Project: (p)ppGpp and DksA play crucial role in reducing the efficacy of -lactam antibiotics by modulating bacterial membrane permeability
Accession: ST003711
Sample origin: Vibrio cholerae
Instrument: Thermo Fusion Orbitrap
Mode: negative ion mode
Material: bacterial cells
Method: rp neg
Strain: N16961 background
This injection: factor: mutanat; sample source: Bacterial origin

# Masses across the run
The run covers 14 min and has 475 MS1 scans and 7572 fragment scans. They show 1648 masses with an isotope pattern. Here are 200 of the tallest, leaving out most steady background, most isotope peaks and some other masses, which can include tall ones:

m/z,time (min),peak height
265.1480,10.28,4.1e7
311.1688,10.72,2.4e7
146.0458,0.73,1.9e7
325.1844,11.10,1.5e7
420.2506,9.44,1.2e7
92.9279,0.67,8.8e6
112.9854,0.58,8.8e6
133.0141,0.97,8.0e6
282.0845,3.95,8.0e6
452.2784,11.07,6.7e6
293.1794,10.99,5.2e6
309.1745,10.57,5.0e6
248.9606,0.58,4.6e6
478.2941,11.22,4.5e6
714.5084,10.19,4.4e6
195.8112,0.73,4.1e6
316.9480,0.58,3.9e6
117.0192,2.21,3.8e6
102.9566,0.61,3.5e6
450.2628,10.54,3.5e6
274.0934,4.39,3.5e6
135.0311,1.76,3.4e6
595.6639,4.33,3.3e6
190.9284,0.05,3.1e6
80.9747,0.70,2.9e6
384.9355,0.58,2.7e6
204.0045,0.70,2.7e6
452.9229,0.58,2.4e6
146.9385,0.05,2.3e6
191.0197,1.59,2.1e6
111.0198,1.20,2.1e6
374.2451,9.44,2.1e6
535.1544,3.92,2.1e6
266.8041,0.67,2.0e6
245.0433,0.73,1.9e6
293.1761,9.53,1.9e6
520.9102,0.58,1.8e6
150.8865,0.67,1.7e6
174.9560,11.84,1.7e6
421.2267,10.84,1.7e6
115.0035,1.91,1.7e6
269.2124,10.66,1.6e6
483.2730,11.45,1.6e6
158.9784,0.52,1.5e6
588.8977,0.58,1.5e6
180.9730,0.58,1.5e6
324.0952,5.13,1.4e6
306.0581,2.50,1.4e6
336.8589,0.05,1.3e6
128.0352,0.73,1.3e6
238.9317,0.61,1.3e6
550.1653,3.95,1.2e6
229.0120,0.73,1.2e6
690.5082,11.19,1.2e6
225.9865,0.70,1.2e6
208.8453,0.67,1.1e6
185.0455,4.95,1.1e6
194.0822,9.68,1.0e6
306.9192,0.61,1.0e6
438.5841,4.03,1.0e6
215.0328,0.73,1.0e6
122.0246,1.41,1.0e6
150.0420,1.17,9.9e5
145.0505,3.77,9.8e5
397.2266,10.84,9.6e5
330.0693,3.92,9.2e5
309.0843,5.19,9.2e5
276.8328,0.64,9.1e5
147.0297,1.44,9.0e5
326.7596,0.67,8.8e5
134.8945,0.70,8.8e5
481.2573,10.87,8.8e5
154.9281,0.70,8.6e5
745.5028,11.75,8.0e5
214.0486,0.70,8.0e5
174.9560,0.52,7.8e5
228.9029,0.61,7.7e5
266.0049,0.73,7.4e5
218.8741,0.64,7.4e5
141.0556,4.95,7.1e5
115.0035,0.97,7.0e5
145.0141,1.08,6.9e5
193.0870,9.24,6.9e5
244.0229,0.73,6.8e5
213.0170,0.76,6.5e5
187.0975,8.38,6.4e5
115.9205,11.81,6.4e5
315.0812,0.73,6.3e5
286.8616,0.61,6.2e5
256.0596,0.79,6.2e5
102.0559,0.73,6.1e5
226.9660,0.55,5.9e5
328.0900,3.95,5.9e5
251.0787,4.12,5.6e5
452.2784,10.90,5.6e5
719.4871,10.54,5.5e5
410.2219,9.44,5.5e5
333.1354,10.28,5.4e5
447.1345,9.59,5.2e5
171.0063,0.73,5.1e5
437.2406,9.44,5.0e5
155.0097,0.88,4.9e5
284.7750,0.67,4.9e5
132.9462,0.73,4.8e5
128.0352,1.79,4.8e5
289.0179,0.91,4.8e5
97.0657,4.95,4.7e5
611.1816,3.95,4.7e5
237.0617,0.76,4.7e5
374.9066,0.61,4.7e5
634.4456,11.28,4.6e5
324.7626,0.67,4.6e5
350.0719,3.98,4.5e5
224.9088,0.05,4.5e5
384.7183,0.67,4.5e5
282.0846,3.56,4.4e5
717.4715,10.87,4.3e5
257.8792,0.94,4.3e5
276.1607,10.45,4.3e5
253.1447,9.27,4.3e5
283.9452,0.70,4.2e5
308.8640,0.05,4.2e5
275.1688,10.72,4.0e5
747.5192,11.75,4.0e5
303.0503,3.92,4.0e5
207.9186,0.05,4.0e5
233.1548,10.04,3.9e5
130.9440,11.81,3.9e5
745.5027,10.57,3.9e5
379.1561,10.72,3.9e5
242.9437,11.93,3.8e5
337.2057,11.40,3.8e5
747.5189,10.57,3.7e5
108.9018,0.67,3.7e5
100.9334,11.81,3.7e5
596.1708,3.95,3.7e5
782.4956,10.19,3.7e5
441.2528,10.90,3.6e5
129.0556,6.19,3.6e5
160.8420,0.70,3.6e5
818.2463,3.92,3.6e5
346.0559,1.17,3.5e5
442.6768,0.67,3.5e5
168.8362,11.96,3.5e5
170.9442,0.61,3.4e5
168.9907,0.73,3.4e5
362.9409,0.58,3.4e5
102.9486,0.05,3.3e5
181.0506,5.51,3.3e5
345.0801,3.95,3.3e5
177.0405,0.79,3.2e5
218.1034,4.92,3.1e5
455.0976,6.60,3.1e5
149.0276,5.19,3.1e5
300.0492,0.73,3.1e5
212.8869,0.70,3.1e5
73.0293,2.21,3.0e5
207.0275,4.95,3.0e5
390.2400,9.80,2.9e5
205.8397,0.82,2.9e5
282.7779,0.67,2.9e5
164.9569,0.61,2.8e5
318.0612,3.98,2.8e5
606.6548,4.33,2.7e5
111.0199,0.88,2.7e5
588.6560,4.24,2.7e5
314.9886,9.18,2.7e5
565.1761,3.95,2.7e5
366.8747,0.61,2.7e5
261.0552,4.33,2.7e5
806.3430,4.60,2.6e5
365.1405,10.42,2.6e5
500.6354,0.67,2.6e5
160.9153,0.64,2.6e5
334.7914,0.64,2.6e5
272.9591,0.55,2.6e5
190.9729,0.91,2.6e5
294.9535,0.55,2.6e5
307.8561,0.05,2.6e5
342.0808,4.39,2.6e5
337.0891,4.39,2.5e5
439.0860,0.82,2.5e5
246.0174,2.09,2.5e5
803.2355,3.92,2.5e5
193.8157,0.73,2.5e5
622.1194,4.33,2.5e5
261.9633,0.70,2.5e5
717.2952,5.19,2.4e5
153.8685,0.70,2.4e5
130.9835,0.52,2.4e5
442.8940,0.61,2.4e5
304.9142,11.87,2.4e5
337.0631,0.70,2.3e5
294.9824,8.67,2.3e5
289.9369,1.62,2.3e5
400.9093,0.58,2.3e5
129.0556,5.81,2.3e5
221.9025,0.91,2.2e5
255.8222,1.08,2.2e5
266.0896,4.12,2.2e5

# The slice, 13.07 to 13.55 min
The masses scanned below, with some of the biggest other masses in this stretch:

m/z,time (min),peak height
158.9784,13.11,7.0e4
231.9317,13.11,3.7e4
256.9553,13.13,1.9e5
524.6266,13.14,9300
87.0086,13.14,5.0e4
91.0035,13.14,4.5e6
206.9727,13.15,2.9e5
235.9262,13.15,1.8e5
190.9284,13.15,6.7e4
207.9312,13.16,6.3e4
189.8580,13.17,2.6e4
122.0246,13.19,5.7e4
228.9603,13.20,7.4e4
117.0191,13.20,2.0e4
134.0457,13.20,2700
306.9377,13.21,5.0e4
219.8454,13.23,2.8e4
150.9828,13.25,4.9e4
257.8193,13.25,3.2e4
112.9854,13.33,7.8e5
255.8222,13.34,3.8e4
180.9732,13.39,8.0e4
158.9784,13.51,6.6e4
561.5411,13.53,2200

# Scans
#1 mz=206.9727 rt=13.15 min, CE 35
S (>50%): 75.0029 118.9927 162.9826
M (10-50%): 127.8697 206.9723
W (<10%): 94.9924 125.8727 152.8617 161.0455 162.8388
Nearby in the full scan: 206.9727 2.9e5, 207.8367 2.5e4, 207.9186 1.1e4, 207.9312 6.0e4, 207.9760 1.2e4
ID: Reads as inorganic or metal-containing ion. A better scan would help confirm this. (p = 0.78)

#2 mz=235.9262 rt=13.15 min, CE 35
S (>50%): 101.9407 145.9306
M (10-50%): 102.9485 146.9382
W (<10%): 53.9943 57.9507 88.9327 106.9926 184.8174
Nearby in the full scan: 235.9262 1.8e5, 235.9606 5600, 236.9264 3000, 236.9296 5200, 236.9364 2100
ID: Reads as inorganic or metal-containing ion. (p = 0.80)

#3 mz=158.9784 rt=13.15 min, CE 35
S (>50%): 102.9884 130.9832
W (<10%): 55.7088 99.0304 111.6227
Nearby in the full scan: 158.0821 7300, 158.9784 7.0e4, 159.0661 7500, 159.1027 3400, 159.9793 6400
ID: Likely magnesium adduct ion: MgC3H3O6-. A better scan would help confirm this. (p = 0.84)

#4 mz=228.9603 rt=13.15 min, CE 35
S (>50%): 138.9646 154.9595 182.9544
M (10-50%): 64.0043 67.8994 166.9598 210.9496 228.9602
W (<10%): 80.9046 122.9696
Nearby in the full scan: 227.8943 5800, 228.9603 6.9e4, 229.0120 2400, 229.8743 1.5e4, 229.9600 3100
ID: Reads as inorganic or metal-containing ion. (p = 0.80)

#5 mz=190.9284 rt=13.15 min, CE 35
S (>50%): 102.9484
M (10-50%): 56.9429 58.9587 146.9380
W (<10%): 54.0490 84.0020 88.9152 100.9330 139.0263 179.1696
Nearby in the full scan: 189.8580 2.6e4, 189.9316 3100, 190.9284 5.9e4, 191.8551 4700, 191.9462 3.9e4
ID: Reads as inorganic or metal-containing ion. (p = 0.80)

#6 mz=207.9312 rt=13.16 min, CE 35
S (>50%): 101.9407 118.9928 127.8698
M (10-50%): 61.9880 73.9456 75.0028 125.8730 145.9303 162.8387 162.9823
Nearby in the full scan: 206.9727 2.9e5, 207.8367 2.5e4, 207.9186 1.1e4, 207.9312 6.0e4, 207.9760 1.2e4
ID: Reads as inorganic or metal-containing ion. (p = 0.80)

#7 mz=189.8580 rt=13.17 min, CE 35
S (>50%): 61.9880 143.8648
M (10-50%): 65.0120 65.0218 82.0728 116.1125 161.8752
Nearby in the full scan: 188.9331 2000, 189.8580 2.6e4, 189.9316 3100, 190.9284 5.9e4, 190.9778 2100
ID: Reads as inorganic or metal-containing ion. A better scan would help confirm this. (p = 0.78)

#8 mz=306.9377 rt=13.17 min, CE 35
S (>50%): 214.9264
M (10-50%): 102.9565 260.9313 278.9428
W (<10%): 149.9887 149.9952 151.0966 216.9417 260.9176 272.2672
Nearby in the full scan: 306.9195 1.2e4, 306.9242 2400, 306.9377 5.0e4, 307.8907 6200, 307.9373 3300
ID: Reads as inorganic or metal-containing ion. (p = 0.80)

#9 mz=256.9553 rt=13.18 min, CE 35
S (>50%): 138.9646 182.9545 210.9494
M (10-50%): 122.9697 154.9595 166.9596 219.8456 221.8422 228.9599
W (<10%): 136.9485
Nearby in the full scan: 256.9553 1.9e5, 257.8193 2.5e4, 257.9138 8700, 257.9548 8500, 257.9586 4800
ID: Reads as inorganic or metal-containing ion. (p = 0.80)

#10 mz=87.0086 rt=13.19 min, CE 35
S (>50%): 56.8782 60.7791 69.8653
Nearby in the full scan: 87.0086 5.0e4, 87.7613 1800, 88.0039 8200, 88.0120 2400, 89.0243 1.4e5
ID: Composition C3H3O3-; not identified further. May be an in-source fragment. Some main peaks are unassigned, so the spectrum may be mixed.

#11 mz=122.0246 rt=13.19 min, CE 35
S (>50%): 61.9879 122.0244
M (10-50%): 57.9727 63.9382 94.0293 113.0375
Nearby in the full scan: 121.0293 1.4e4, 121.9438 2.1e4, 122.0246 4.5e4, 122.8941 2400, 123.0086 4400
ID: Composition C6H4NO2-; not identified further. A better scan would help confirm this. Some main peaks are unassigned, so the spectrum may be mixed.

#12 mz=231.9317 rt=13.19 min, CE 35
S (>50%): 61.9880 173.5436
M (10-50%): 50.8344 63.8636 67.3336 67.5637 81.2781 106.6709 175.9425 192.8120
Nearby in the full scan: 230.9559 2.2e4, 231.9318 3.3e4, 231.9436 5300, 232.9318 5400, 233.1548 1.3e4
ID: Reads as inorganic or metal-containing ion. A better scan would help confirm this. (p = 0.78)

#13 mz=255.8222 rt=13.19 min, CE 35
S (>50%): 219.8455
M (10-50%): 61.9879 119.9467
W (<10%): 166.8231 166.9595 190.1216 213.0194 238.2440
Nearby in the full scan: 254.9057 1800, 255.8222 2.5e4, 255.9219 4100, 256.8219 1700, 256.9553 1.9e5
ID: Reads as inorganic or metal-containing ion. A better scan would help confirm this. (p = 0.78)

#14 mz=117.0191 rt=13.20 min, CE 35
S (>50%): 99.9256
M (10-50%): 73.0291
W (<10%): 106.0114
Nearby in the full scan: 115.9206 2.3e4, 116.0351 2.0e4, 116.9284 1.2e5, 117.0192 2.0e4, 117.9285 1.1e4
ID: Ion formula probably C4H5O4-. A better scan would help confirm this. Some main peaks are unassigned, so the spectrum may be mixed. The spectrum may be mixed.

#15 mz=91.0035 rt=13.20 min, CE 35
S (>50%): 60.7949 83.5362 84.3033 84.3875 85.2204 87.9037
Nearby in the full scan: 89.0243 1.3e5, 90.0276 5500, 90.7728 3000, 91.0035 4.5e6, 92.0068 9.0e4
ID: Reads as inorganic or metal-containing ion. A better scan would help confirm this. (p = 0.78)

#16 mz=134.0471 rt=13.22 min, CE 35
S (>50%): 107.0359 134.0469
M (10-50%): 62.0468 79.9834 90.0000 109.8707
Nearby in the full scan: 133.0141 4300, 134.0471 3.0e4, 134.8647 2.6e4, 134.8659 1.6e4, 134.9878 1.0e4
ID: Ion formula probably C5H4N5-.

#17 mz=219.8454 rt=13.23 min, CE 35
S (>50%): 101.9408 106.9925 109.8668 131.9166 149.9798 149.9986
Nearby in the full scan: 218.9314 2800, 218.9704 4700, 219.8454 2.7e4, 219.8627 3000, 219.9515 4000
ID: Reads as inorganic or metal-containing ion. (p = 0.65)

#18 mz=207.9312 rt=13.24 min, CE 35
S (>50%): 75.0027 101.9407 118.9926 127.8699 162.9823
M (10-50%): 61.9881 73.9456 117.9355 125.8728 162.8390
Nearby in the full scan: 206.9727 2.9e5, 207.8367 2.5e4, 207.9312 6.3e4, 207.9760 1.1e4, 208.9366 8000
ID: Reads as inorganic or metal-containing ion. (p = 0.80)

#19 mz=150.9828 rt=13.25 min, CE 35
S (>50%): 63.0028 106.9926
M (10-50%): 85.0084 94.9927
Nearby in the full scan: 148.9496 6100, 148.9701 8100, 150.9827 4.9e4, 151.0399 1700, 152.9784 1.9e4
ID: Ion formula probably C2H3N2O4S-. (p = 0.64)

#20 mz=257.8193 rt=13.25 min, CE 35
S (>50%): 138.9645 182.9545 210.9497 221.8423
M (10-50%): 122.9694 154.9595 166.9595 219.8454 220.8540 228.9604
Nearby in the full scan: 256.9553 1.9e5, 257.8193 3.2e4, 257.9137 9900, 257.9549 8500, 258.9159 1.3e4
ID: Reads as inorganic or metal-containing ion. (p = 0.80)

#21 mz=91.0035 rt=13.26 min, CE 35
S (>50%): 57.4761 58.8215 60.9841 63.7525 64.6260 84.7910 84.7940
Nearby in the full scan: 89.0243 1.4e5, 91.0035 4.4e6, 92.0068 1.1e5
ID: Reads as inorganic or metal-containing ion. A better scan would help confirm this. (p = 0.78)

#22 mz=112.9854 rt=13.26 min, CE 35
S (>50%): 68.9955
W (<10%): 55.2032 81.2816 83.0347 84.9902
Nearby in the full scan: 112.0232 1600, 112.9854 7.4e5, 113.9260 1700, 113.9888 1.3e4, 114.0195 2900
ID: [M-H]- of C2HF3O2; best candidate, uncertain: Trifluoroacetic acid, O=C(O)C(F)(F)F. (p = 0.51).
Fragment ions: 68.9955: CF3- (loss of CO2)
Possible structures for C2HF3O2 [M-H]- (probability): Trifluoroacetic acid, O=C(O)C(F)(F)F: 51%; other: 49%

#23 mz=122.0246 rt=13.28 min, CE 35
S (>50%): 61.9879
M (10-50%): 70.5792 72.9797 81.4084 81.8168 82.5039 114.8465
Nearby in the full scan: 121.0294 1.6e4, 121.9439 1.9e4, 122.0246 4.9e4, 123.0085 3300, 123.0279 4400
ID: Composition C6H4NO2-; not identified further. A better scan would help confirm this. Some main peaks are unassigned, so the spectrum may be mixed.

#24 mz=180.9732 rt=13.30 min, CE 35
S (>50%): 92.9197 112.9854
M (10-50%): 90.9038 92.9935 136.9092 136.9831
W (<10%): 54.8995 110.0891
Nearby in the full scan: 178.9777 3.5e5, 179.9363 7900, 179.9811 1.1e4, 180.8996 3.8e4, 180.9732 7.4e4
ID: Ion formula probably C3HF3NaO4-. This ion alone may not settle the call. Some main peaks are unassigned, so the spectrum may be mixed.

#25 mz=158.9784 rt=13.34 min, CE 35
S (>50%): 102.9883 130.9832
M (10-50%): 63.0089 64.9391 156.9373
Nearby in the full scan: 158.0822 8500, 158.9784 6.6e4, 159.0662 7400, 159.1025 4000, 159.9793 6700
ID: Likely magnesium adduct ion: MgC3H3O6-. A better scan would help confirm this. (p = 0.84)

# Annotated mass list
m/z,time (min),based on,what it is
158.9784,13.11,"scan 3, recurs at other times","probably a magnesium adduct ion (perhaps background, or a peak's tail)"
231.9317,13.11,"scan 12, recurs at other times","probably an inorganic or metal-containing ion (perhaps background, or a peak's tail)"
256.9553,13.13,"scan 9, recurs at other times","probably an inorganic or metal-containing ion (perhaps background, or a peak's tail)"
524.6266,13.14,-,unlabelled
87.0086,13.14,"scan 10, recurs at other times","probably C3H3O3- (the spectrum may be mixed) (perhaps background, or a peak's tail)"
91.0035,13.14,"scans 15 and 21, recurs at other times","probably an inorganic or metal-containing ion (perhaps background, or a peak's tail)"
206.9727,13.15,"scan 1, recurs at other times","probably an inorganic or metal-containing ion (perhaps background, or a peak's tail)"
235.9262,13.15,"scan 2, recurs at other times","probably an inorganic or metal-containing ion (perhaps background, or a peak's tail)"
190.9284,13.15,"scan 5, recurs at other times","probably an inorganic or metal-containing ion (perhaps background, or a peak's tail)"
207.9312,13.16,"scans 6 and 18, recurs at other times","probably an inorganic or metal-containing ion (perhaps background, or a peak's tail)"
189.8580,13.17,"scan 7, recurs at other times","probably an inorganic or metal-containing ion (perhaps background, or a peak's tail)"
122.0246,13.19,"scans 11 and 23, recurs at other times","probably C6H4NO2- (the spectrum may be mixed) (perhaps background, or a peak's tail)"
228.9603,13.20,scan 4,probably an inorganic or metal-containing ion
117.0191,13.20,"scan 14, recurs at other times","tentatively C4H5O4- (the spectrum may be mixed) (perhaps background, or a peak's tail)"
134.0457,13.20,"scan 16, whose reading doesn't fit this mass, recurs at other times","unlabelled (perhaps background, or a peak's tail)"
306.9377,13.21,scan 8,probably an inorganic or metal-containing ion
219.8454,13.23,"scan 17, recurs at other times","probably an inorganic or metal-containing ion (perhaps background, or a peak's tail)"
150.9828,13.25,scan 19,tentatively C2H3N2O4S-
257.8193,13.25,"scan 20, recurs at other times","probably an inorganic or metal-containing ion (perhaps background, or a peak's tail)"
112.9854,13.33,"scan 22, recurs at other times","tentatively Trifluoroacetic acid, C2HF3O2 [M-H]-, usually a lab contaminant (perhaps background, or a peak's tail)"
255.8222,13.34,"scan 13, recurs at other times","probably an inorganic or metal-containing ion (perhaps background, or a peak's tail)"
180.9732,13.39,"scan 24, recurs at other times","tentatively C3HF3NaO4- (the spectrum may be mixed) (perhaps background, or a peak's tail)"
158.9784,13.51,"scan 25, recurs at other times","probably a magnesium adduct ion (perhaps background, or a peak's tail)"
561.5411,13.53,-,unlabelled